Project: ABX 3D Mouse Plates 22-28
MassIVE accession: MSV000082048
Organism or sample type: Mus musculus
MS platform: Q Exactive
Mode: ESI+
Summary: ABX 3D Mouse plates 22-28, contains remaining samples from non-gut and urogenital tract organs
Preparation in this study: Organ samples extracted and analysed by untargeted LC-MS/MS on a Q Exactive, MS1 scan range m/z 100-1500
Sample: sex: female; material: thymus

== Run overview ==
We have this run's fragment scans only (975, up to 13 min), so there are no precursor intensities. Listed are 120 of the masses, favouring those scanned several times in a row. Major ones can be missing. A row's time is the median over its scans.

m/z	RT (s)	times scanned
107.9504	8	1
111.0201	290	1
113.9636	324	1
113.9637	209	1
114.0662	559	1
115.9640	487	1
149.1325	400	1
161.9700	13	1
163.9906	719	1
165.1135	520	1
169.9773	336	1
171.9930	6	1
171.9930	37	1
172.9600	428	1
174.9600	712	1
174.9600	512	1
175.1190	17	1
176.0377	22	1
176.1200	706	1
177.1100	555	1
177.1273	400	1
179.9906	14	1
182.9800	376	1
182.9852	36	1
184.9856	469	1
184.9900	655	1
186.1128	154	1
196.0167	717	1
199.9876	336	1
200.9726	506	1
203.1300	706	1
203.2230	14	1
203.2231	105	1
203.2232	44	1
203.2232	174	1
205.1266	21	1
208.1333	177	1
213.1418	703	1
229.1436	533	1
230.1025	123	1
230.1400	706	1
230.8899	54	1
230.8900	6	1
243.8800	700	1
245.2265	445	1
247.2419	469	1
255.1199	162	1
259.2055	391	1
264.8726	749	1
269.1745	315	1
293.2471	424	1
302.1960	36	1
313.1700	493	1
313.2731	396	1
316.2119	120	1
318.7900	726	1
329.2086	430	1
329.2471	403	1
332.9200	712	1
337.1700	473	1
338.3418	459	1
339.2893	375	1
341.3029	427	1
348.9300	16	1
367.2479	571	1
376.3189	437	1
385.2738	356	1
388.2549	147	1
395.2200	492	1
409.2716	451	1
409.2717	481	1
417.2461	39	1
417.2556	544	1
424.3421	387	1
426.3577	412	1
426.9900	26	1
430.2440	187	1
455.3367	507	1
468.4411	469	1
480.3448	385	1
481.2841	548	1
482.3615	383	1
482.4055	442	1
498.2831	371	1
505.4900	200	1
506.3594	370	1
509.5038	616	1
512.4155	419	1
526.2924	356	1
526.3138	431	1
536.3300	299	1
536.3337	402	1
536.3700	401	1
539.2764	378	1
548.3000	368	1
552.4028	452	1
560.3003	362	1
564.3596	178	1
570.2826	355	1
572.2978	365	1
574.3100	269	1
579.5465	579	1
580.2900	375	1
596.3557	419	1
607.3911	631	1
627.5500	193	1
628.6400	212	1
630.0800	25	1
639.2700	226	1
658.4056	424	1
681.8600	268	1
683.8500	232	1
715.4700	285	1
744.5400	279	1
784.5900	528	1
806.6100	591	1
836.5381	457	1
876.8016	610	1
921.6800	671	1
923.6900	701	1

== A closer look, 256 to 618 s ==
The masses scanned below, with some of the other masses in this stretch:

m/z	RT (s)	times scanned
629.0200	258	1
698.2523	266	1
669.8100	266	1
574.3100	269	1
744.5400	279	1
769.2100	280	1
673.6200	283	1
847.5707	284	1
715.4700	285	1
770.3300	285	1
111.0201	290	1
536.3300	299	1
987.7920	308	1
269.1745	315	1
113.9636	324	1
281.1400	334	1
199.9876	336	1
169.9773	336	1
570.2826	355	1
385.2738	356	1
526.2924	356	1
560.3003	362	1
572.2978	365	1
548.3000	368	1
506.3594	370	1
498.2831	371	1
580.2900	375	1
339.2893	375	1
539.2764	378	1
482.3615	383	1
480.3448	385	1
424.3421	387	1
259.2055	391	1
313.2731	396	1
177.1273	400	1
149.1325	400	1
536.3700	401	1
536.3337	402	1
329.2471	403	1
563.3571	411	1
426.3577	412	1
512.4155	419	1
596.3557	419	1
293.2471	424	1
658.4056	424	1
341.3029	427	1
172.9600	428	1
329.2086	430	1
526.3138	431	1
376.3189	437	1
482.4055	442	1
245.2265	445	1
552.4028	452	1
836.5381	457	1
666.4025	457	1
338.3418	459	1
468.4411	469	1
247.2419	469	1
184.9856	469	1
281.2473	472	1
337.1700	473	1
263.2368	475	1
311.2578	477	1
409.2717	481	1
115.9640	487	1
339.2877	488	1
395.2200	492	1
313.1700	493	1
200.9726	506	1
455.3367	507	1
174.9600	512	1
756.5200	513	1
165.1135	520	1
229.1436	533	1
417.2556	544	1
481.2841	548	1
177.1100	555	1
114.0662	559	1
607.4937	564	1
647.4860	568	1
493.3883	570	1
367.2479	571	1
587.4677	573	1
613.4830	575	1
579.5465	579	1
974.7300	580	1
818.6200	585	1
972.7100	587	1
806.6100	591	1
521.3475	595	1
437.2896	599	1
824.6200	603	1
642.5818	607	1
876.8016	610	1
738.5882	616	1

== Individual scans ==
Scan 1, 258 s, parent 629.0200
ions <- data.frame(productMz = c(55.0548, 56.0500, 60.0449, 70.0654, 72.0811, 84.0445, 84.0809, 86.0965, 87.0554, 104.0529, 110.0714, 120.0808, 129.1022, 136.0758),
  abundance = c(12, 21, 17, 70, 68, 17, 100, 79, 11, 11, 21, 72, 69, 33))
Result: Low-mass fragments fit 136.0758 C8H10NO+, 129.1022 C6H13N2O+, 120.0808 C8H10N+, 110.0714 C5H8N3+, 87.0554 C3H7N2O+, 86.0965 C5H12N+, 84.0809 C5H10N+, 84.0445 C4H6NO+, 72.0811 C4H10N+, 70.0654 C4H8N+, 60.0449 C2H6NO+, 56.0500 C3H6N+, 55.0548 C4H7+. Often a marker: 136.0758 (tyrosine immonium), 120.0808 (phenylalanine immonium), 110.0714 (histidine immonium); isomers are possible.

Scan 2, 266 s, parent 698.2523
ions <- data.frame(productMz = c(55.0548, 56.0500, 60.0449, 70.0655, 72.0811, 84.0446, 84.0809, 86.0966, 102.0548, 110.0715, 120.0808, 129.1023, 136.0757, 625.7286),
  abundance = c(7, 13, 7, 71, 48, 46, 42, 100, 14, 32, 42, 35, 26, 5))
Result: Low-mass fragments fit 136.0757 C8H10NO+, 129.1023 C6H13N2O+, 120.0808 C8H10N+, 110.0715 C5H8N3+, 102.0548 C4H8NO2+, 86.0966 C5H12N+, 84.0809 C5H10N+, 84.0446 C4H6NO+, 72.0811 C4H10N+, 70.0655 C4H8N+, 60.0449 C2H6NO+, 56.0500 C3H6N+, 55.0548 C4H7+. Often a marker: 136.0757 (tyrosine immonium), 120.0808 (phenylalanine immonium), 110.0715 (histidine immonium); isomers are possible.

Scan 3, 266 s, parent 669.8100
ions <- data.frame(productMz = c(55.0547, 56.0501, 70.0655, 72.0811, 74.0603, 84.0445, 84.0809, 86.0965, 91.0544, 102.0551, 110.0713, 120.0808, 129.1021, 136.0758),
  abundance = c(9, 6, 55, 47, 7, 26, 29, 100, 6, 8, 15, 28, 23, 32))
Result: Low-mass fragments fit 136.0758 C8H10NO+, 129.1021 C6H13N2O+, 120.0808 C8H10N+, 110.0713 C5H8N3+, 102.0551 C4H8NO2+, 91.0544 C7H7+, 86.0965 C5H12N+, 84.0809 C5H10N+, 84.0445 C4H6NO+, 74.0603 C3H8NO+, 72.0811 C4H10N+, 70.0655 C4H8N+, 56.0501 C3H6N+, 55.0547 C4H7+. Often a marker: 136.0758 (tyrosine immonium), 120.0808 (phenylalanine immonium), 110.0713 (histidine immonium); isomers are possible.

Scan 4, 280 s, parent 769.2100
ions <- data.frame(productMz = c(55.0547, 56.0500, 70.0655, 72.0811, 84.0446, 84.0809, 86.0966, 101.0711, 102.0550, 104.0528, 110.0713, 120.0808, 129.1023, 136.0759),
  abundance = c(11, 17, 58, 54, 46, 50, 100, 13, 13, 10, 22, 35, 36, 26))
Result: Low-mass fragments fit 136.0759 C8H10NO+, 129.1023 C6H13N2O+, 120.0808 C8H10N+, 110.0713 C5H8N3+, 102.0550 C4H8NO2+, 101.0711 C4H9N2O+, 86.0966 C5H12N+, 84.0809 C5H10N+, 84.0446 C4H6NO+, 72.0811 C4H10N+, 70.0655 C4H8N+, 56.0500 C3H6N+, 55.0547 C4H7+. Often a marker: 136.0759 (tyrosine immonium), 120.0808 (phenylalanine immonium), 110.0713 (histidine immonium); isomers are possible.

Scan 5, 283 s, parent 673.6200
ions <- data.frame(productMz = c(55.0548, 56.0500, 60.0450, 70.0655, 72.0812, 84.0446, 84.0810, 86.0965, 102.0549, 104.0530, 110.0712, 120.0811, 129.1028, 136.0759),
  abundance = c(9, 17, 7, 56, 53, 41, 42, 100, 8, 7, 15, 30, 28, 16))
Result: Low-mass fragments fit 136.0759 C8H10NO+, 129.1028 C6H13N2O+, 120.0811 C8H10N+, 110.0712 C5H8N3+, 102.0549 C4H8NO2+, 86.0965 C5H12N+, 84.0810 C5H10N+, 84.0446 C4H6NO+, 72.0812 C4H10N+, 70.0655 C4H8N+, 60.0450 C2H6NO+, 56.0500 C3H6N+, 55.0548 C4H7+. Often a marker: 136.0759 (tyrosine immonium), 120.0811 (phenylalanine immonium), 110.0712 (histidine immonium); isomers are possible.

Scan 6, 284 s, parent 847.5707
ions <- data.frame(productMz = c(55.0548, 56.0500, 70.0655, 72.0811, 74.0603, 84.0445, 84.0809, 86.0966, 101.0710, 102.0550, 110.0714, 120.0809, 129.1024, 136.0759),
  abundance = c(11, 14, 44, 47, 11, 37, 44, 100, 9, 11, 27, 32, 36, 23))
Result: Low-mass fragments fit 136.0759 C8H10NO+, 129.1024 C6H13N2O+, 120.0809 C8H10N+, 110.0714 C5H8N3+, 102.0550 C4H8NO2+, 101.0710 C4H9N2O+, 86.0966 C5H12N+, 84.0809 C5H10N+, 84.0445 C4H6NO+, 74.0603 C3H8NO+, 72.0811 C4H10N+, 70.0655 C4H8N+, 56.0500 C3H6N+, 55.0548 C4H7+. Often a marker: 136.0759 (tyrosine immonium), 120.0809 (phenylalanine immonium), 110.0714 (histidine immonium); isomers are possible.

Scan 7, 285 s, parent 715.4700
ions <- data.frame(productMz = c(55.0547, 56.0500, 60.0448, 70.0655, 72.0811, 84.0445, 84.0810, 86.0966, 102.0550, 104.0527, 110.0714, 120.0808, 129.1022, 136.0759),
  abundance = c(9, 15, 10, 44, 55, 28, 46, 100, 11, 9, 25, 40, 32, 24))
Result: Low-mass fragments fit 136.0759 C8H10NO+, 129.1022 C6H13N2O+, 120.0808 C8H10N+, 110.0714 C5H8N3+, 102.0550 C4H8NO2+, 86.0966 C5H12N+, 84.0810 C5H10N+, 84.0445 C4H6NO+, 72.0811 C4H10N+, 70.0655 C4H8N+, 60.0448 C2H6NO+, 56.0500 C3H6N+, 55.0547 C4H7+. Often a marker: 136.0759 (tyrosine immonium), 120.0808 (phenylalanine immonium), 110.0714 (histidine immonium); isomers are possible.

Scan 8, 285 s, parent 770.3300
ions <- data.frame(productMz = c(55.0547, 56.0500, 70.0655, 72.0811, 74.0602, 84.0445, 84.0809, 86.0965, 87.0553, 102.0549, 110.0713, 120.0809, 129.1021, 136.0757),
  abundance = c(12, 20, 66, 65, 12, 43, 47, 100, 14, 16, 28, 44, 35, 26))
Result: Low-mass fragments fit 136.0757 C8H10NO+, 129.1021 C6H13N2O+, 120.0809 C8H10N+, 110.0713 C5H8N3+, 102.0549 C4H8NO2+, 87.0553 C3H7N2O+, 86.0965 C5H12N+, 84.0809 C5H10N+, 84.0445 C4H6NO+, 74.0602 C3H8NO+, 72.0811 C4H10N+, 70.0655 C4H8N+, 56.0500 C3H6N+, 55.0547 C4H7+. Often a marker: 136.0757 (tyrosine immonium), 120.0809 (phenylalanine immonium), 110.0713 (histidine immonium); isomers are possible.

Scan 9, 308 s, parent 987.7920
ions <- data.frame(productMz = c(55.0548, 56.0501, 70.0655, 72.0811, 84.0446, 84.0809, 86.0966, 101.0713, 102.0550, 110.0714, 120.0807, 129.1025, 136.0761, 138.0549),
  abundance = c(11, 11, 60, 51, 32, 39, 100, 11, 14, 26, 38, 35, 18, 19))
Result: Low-mass fragments fit 138.0549 C7H8NO2+, 136.0761 C8H10NO+, 129.1025 C6H13N2O+, 120.0807 C8H10N+, 110.0714 C5H8N3+, 102.0550 C4H8NO2+, 101.0713 C4H9N2O+, 86.0966 C5H12N+, 84.0809 C5H10N+, 84.0446 C4H6NO+, 72.0811 C4H10N+, 70.0655 C4H8N+, 56.0501 C3H6N+, 55.0548 C4H7+. Often a marker: 136.0761 (tyrosine immonium), 120.0807 (phenylalanine immonium), 110.0714 (histidine immonium); isomers are possible.

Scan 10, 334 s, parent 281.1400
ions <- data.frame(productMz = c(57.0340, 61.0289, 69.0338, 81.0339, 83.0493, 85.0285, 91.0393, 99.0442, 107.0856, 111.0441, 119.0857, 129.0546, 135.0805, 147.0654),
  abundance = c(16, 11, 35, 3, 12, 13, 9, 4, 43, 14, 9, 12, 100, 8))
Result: Low-mass fragments fit 147.0654 C6H11O4+, 135.0805 C9H11O+, 129.0546 C6H9O3+, 119.0857 C9H11+, 111.0441 C6H7O2+, 107.0856 C8H11+, 91.0393 C3H7O3+, 85.0285 C4H5O2+, 83.0493 C5H7O+, 69.0338 C4H5O+, 61.0289 C2H5O2+, 57.0340 C3H5O+. Candidate ion formulas, none certain: C16H17N4O+ 0.14.

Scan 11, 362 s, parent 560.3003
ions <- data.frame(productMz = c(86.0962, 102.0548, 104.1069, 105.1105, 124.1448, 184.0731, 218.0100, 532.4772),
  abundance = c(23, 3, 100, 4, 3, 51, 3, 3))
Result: Candidate ion formulas, none certain: C34H42NO6+ 0.68. If C34H42NO6+: assigned product ions: 104.1069 C5H14NO+, 86.0962 C5H12N+.

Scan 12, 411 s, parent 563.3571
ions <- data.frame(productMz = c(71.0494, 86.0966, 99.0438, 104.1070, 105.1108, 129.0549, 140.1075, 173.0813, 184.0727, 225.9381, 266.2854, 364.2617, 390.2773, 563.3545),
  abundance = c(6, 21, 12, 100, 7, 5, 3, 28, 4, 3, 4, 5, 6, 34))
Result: Low-mass fragments fit 173.0813 C8H13O4+, 104.1070 C5H14NO+, 99.0438 C5H7O2+, 86.0966 C5H12N+, 71.0494 C4H7O+. Often a marker: 104.1070 (choline); isomers are possible.

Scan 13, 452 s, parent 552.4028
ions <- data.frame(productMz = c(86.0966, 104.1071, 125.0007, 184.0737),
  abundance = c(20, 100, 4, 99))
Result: C28H59NO7P+; most likely C28H58NO7P as [M+H]+. No structure assigned. Confidence 0.98. Likely class: Glycerophospholipids.
Assigned peaks:
  86.0966 C5H12N+
  104.1071 C5H14NO+
  125.0007 C2H6O4P+
  184.0737 C5H15NO4P+

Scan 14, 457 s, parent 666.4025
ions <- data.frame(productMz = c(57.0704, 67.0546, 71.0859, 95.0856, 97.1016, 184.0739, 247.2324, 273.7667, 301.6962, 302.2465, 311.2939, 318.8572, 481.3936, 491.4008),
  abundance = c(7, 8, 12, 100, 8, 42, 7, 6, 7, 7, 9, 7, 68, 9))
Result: Low-mass fragments fit 97.1016 C7H13+, 95.0856 C7H11+, 71.0859 C5H11+, 67.0546 C5H7+, 57.0704 C4H9+.

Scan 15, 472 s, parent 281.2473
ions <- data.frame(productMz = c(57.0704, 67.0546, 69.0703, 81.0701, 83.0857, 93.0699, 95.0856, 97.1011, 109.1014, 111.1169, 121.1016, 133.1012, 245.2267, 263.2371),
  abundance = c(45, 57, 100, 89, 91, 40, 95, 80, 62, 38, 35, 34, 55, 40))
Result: The ion is C18H33O2+. Confidence 1.00. Likely class: Fatty Acyls.
Assigned peaks:
  57.0704 C4H9+
  67.0546 C5H7+
  69.0703 C5H9+
  81.0701 C6H9+
  83.0857 C6H11+ loss of C12H22O2
  93.0699 C7H9+ loss of C11H24O2
  95.0856 C7H11+ loss of C11H22O2
  97.1011 C7H13+ loss of C11H20O2
  109.1014 C8H13+ loss of C10H20O2
  111.1169 C8H15+ loss of C10H18O2
  121.1016 C9H13+ loss of C9H20O2
  133.1012 C10H13+
  245.2267 C18H29+ loss of 2 H2O
  263.2371 C18H31O+ loss of H2O

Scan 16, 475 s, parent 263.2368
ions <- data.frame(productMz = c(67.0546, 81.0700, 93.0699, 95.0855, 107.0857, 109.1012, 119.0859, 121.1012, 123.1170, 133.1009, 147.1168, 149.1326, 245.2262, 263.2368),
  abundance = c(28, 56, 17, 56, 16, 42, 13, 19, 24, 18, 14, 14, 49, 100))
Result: The ion is C18H31O+. Confidence 1.00. Likely class: Fatty Acyls.
Assigned peaks:
  67.0546 C5H7+ loss of C13H24O
  81.0700 C6H9+ loss of C12H22O
  93.0699 C7H9+ loss of C11H22O
  95.0855 C7H11+ loss of C11H20O
  107.0857 C8H11+ loss of C10H20O
  109.1012 C8H13+ loss of C10H18O
  119.0859 C9H11+ loss of C9H20O
  121.1012 C9H13+ loss of C9H18O
  123.1170 C9H15+ loss of C9H16O
  133.1009 C10H13+ loss of C8H18O
  147.1168 C11H15+ loss of C7H16O
  149.1326 C11H17+ loss of C7H14O
  245.2262 C18H29+ loss of H2O
  263.2368 C18H31O+ (precursor)

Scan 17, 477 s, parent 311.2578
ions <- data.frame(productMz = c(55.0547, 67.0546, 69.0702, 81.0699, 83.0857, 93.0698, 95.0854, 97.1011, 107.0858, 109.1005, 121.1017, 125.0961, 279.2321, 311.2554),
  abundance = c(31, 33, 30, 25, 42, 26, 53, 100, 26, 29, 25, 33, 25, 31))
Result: The ion is C19H35O3+. Confidence 1.00.
Assigned peaks:
  55.0547 C4H7+
  67.0546 C5H7+
  69.0702 C5H9+
  81.0699 C6H9+
  83.0857 C6H11+
  93.0698 C7H9+
  95.0854 C7H11+
  97.1011 C7H13+
  107.0858 C8H11+
  109.1005 C8H13+
  121.1017 C9H13+ loss of C10H22O3
  125.0961 C8H13O+ loss of C11H22O2
  279.2321 C18H31O2+ loss of CH4O
  311.2554 C19H35O3+ (precursor)

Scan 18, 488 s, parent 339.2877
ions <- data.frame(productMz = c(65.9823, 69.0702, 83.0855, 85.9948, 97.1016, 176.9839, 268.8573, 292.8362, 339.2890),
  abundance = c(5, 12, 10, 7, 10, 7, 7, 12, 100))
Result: Best ion formula, uncertain: C19H40NaO3+. Possibly formed in the source.

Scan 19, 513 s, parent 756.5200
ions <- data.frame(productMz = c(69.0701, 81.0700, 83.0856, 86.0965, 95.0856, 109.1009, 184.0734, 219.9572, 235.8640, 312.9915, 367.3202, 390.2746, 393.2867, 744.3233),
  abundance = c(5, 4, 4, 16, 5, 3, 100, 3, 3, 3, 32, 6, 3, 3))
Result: Low-mass fragments fit 95.0856 C7H11+, 86.0965 C5H12N+, 69.0701 C5H9+.

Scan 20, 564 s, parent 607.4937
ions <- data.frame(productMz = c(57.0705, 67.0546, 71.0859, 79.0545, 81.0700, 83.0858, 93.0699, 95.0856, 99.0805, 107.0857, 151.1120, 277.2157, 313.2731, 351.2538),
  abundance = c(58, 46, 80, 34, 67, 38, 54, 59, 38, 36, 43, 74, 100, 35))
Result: Best ion formula, uncertain: C37H67O6+.
Assigned peaks:
  57.0705 C4H9+
  67.0546 C5H7+
  71.0859 C5H11+
  79.0545 C6H7+
  81.0700 C6H9+
  83.0858 C6H11+
  93.0699 C7H9+
  95.0856 C7H11+
  99.0805 C6H11O+
  107.0857 C8H11+
  151.1120 C10H15O+
  277.2157 C18H29O2+
  313.2731 C19H37O3+
  351.2538 C21H35O4+

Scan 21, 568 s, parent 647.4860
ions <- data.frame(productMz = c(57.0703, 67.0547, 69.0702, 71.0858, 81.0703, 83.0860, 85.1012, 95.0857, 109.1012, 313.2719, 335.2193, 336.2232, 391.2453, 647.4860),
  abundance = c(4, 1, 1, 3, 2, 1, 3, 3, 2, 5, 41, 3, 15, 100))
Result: C37H68NaO7+; most likely C37H68O7 as [M+Na]+. No structure assigned. Confidence 0.77. Likely class: Glycerolipids.
Assigned peaks:
  57.0703 C4H9+
  71.0858 C5H11+
  85.1012 C6H13+
  95.0857 C7H11+
  335.2193 C18H32NaO4+
  391.2453 C21H36NaO5+
  647.4860 C37H68NaO7+ (precursor)

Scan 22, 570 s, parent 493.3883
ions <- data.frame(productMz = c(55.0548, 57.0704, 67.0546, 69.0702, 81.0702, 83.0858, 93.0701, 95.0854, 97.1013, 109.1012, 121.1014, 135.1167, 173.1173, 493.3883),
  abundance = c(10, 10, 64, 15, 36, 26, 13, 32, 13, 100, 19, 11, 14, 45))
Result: The ion is C30H53O5+. Confidence 0.92.
Assigned peaks:
  55.0548 C4H7+
  57.0704 C4H9+
  67.0546 C5H7+
  69.0702 C5H9+
  81.0702 C6H9+
  83.0858 C6H11+
  93.0701 C7H9+
  95.0854 C7H11+
  97.1013 C7H13+
  109.1012 C8H13+
  121.1014 C9H13+
  135.1167 C10H15+
  173.1173 C9H17O3+
  493.3883 C30H53O5+ (precursor)

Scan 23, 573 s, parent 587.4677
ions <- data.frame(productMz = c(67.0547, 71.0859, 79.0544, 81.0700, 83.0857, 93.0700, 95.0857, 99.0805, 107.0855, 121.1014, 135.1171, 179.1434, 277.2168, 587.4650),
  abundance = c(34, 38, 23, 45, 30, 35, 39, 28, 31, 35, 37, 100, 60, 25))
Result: The ion is best explained as C37H63O5+.
Assigned peaks:
  67.0547 C5H7+
  71.0859 C5H11+
  79.0544 C6H7+
  81.0700 C6H9+
  83.0857 C6H11+
  93.0700 C7H9+
  95.0857 C7H11+
  99.0805 C6H11O+
  107.0855 C8H11+
  121.1014 C9H13+
  135.1171 C10H15+
  179.1434 C12H19O+
  277.2168 C18H29O2+
  587.4650 C37H63O5+ (precursor)

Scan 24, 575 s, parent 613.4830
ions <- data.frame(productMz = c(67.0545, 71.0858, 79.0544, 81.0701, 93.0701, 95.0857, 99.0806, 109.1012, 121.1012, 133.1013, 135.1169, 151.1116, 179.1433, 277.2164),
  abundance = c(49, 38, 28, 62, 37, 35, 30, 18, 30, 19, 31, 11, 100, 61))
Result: Candidate ion formulas, none certain: C39H65O5+ 0.89. Top candidate: [M+H]+ of C39H64O5. If C39H65O5+: fragment formulas: 277.2164 C18H29O2+, 179.1433 C12H19O+, 151.1116 C10H15O+, 135.1169 C10H15+, 133.1013 C10H13+, 121.1012 C9H13+, 109.1012 C8H13+, 99.0806 C6H11O+, 95.0857 C7H11+, 93.0701 C7H9+, 81.0701 C6H9+, 79.0544 C6H7+, 71.0858 C5H11+, 67.0545 C5H7+.

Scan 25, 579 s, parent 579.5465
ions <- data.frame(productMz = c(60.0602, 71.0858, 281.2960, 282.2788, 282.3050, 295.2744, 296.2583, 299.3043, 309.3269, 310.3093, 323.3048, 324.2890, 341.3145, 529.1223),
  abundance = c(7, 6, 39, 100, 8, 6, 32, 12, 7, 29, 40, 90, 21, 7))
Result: C36H71N2O3+; most likely C36H70N2O3 as [M+H]+. No structure assigned. Confidence 0.94. Likely class: Fatty Acyls.
Possible structures for C36H70N2O3 [M+H]+ (probability):
  CCCCCCCCCCCCCCCC(=O)NCCN(C(C)=O)C(=O)CCCCCCCCCCCCCCC (in silico) (0.22)
  something else (0.78)
Assigned peaks:
  71.0858 C5H11+
  281.2960 C18H37N2+
  282.2788 C18H36NO+
  295.2744 C18H35N2O+
  296.2583 C18H34NO2+
  309.3269 C20H41N2+
  323.3048 C20H39N2O+
  324.2890 C20H38NO2+

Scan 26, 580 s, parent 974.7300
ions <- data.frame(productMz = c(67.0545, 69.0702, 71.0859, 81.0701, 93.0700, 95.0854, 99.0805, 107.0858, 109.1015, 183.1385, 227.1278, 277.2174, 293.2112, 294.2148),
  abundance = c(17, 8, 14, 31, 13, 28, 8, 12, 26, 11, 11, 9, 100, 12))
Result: Low-mass fragments fit 109.1015 C8H13+, 107.0858 C8H11+, 99.0805 C6H11O+, 95.0854 C7H11+, 93.0700 C7H9+, 81.0701 C6H9+, 71.0859 C5H11+, 69.0702 C5H9+, 67.0545 C5H7+.

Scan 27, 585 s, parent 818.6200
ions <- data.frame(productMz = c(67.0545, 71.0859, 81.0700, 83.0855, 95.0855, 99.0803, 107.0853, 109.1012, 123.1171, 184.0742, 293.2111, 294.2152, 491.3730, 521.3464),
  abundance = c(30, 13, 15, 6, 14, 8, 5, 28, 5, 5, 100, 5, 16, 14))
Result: Low-mass fragments fit 109.1012 C8H13+, 99.0803 C6H11O+, 95.0855 C7H11+, 83.0855 C6H11+, 81.0700 C6H9+, 71.0859 C5H11+, 67.0545 C5H7+.

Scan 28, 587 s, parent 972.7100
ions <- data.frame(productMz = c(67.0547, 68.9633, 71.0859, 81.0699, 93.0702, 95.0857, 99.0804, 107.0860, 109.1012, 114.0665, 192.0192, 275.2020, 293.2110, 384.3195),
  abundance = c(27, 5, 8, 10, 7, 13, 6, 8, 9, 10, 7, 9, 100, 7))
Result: Low-mass fragments fit 114.0665 C4H8N3O+, 109.1012 C8H13+, 107.0860 C8H11+, 99.0804 C6H11O+, 95.0857 C7H11+, 93.0702 C7H9+, 81.0699 C6H9+, 71.0859 C5H11+, 67.0547 C5H7+.

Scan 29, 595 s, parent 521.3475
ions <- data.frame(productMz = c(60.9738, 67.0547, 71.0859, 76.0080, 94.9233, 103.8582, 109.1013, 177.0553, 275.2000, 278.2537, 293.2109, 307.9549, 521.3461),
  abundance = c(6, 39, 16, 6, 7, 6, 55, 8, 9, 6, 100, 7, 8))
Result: Candidate ion formulas, none certain: C30H49O7+ 0.88. Top candidate: [M+H]+ of C30H48O7. If C30H49O7+: peaks explained: 293.2109 C18H29O3+, 275.2000 C18H27O2+, 177.0553 C10H9O3+, 109.1013 C8H13+, 71.0859 C5H11+, 67.0547 C5H7+.

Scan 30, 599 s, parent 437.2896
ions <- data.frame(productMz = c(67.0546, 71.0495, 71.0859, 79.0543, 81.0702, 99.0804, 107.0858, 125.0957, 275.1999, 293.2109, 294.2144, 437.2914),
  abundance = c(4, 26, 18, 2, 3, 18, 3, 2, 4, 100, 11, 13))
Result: Formula only (level 4): ion C25H41O6+; adduct uncertain.
Assigned peaks:
  71.0495 C4H7O+
  71.0859 C5H11+
  99.0804 C6H11O+
  293.2109 C18H29O3+ loss of C7H12O3
  437.2914 C25H41O6+ (precursor)

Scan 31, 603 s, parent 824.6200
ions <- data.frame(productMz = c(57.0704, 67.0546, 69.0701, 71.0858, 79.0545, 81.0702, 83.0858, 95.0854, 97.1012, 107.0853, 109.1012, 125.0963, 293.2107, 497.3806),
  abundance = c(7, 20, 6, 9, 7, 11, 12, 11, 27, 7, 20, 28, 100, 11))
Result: Low-mass fragments fit 125.0963 C8H13O+, 109.1012 C8H13+, 107.0853 C8H11+, 97.1012 C7H13+, 95.0854 C7H11+, 83.0858 C6H11+, 81.0702 C6H9+, 79.0545 C6H7+, 71.0858 C5H11+, 69.0701 C5H9+, 67.0546 C5H7+, 57.0704 C4H9+.

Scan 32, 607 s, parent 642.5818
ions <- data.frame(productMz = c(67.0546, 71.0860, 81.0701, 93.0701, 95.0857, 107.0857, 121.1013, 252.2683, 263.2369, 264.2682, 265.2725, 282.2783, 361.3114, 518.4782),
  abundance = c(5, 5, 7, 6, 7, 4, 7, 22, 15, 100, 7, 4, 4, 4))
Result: Tentatively the lipid Cer 42:5;O2 (C42H75NO3, [M+H]+). Confidence 0.53.
Assigned peaks:
  67.0546 C5H7+
  71.0860 C5H11+
  81.0701 C6H9+
  93.0701 C7H9+
  95.0857 C7H11+
  121.1013 C9H13+
  252.2683 C17H34N+
  263.2369 C18H31O+
  264.2682 C18H34N+
  361.3114 C24H41O2+

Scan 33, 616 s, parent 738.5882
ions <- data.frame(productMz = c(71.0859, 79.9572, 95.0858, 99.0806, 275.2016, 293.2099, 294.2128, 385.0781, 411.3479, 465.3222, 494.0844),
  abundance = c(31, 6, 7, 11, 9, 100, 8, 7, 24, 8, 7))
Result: Low-mass fragments fit 99.0806 C6H11O+, 95.0858 C7H11+, 71.0859 C5H11+.

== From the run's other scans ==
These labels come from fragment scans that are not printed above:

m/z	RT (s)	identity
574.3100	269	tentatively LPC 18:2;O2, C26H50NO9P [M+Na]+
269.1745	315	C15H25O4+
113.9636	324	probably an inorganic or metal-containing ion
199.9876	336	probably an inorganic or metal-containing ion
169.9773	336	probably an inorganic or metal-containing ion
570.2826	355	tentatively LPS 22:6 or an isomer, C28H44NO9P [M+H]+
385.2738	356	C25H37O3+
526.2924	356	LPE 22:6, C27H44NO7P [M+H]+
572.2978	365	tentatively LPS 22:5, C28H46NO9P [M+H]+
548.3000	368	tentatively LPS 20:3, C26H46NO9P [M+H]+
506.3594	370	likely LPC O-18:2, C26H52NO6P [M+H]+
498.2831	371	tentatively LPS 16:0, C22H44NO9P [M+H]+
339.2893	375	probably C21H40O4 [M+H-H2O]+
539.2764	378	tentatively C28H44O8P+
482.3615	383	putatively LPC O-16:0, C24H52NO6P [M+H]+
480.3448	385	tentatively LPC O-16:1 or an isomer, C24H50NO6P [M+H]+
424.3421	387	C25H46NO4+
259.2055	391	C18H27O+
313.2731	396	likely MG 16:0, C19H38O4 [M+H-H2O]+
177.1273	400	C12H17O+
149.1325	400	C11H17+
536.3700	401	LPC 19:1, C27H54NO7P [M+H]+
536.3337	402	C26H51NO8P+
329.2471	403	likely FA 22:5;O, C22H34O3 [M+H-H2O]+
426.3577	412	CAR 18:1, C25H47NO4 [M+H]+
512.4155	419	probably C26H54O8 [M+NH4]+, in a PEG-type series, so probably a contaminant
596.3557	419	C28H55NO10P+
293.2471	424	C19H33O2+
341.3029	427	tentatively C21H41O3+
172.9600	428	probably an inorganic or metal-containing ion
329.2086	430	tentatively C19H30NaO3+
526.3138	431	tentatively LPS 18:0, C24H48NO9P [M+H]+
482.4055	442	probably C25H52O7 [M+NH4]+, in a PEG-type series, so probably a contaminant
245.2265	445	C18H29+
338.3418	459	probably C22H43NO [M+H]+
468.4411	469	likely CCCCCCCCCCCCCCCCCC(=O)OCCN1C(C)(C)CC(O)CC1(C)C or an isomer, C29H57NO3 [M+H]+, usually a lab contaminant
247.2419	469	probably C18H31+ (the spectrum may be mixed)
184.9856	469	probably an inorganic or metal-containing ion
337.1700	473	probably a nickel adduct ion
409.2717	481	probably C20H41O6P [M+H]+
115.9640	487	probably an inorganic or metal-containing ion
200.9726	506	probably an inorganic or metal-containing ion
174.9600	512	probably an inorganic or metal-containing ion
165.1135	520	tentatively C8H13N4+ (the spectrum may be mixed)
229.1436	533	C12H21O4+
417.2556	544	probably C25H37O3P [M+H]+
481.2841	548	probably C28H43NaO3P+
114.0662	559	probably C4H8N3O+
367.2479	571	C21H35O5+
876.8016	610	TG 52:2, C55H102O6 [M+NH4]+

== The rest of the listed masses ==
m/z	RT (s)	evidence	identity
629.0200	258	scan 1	unknown
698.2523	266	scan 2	unknown
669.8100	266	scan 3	unknown
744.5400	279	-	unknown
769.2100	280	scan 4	unknown
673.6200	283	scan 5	unknown
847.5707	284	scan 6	unknown
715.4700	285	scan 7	unknown
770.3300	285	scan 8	unknown
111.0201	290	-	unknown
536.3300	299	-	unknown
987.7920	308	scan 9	unknown
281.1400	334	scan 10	unknown
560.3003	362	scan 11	unknown
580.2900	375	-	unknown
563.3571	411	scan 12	unknown
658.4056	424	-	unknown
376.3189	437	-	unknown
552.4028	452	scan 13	probably C28H58NO7P [M+H]+
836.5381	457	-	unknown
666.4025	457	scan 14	unknown
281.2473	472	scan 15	C18H33O2+
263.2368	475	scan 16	C18H31O+
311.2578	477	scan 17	C19H35O3+
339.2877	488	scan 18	tentatively C19H40NaO3+
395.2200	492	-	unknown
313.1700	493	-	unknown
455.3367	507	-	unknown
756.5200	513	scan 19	unknown
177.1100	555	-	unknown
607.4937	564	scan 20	tentatively C37H67O6+
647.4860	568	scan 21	probably C37H68O7 [M+Na]+
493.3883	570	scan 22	C30H53O5+
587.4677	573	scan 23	C37H63O5+
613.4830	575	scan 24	unknown
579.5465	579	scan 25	probably C36H70N2O3 [M+H]+
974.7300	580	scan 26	unknown
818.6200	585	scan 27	unknown
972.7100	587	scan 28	unknown
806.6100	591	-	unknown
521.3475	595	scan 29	unknown
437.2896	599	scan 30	C25H41O6+
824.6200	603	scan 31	unknown
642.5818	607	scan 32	tentatively Cer 42:5;O2, C42H75NO3 [M+H]+
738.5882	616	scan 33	unknown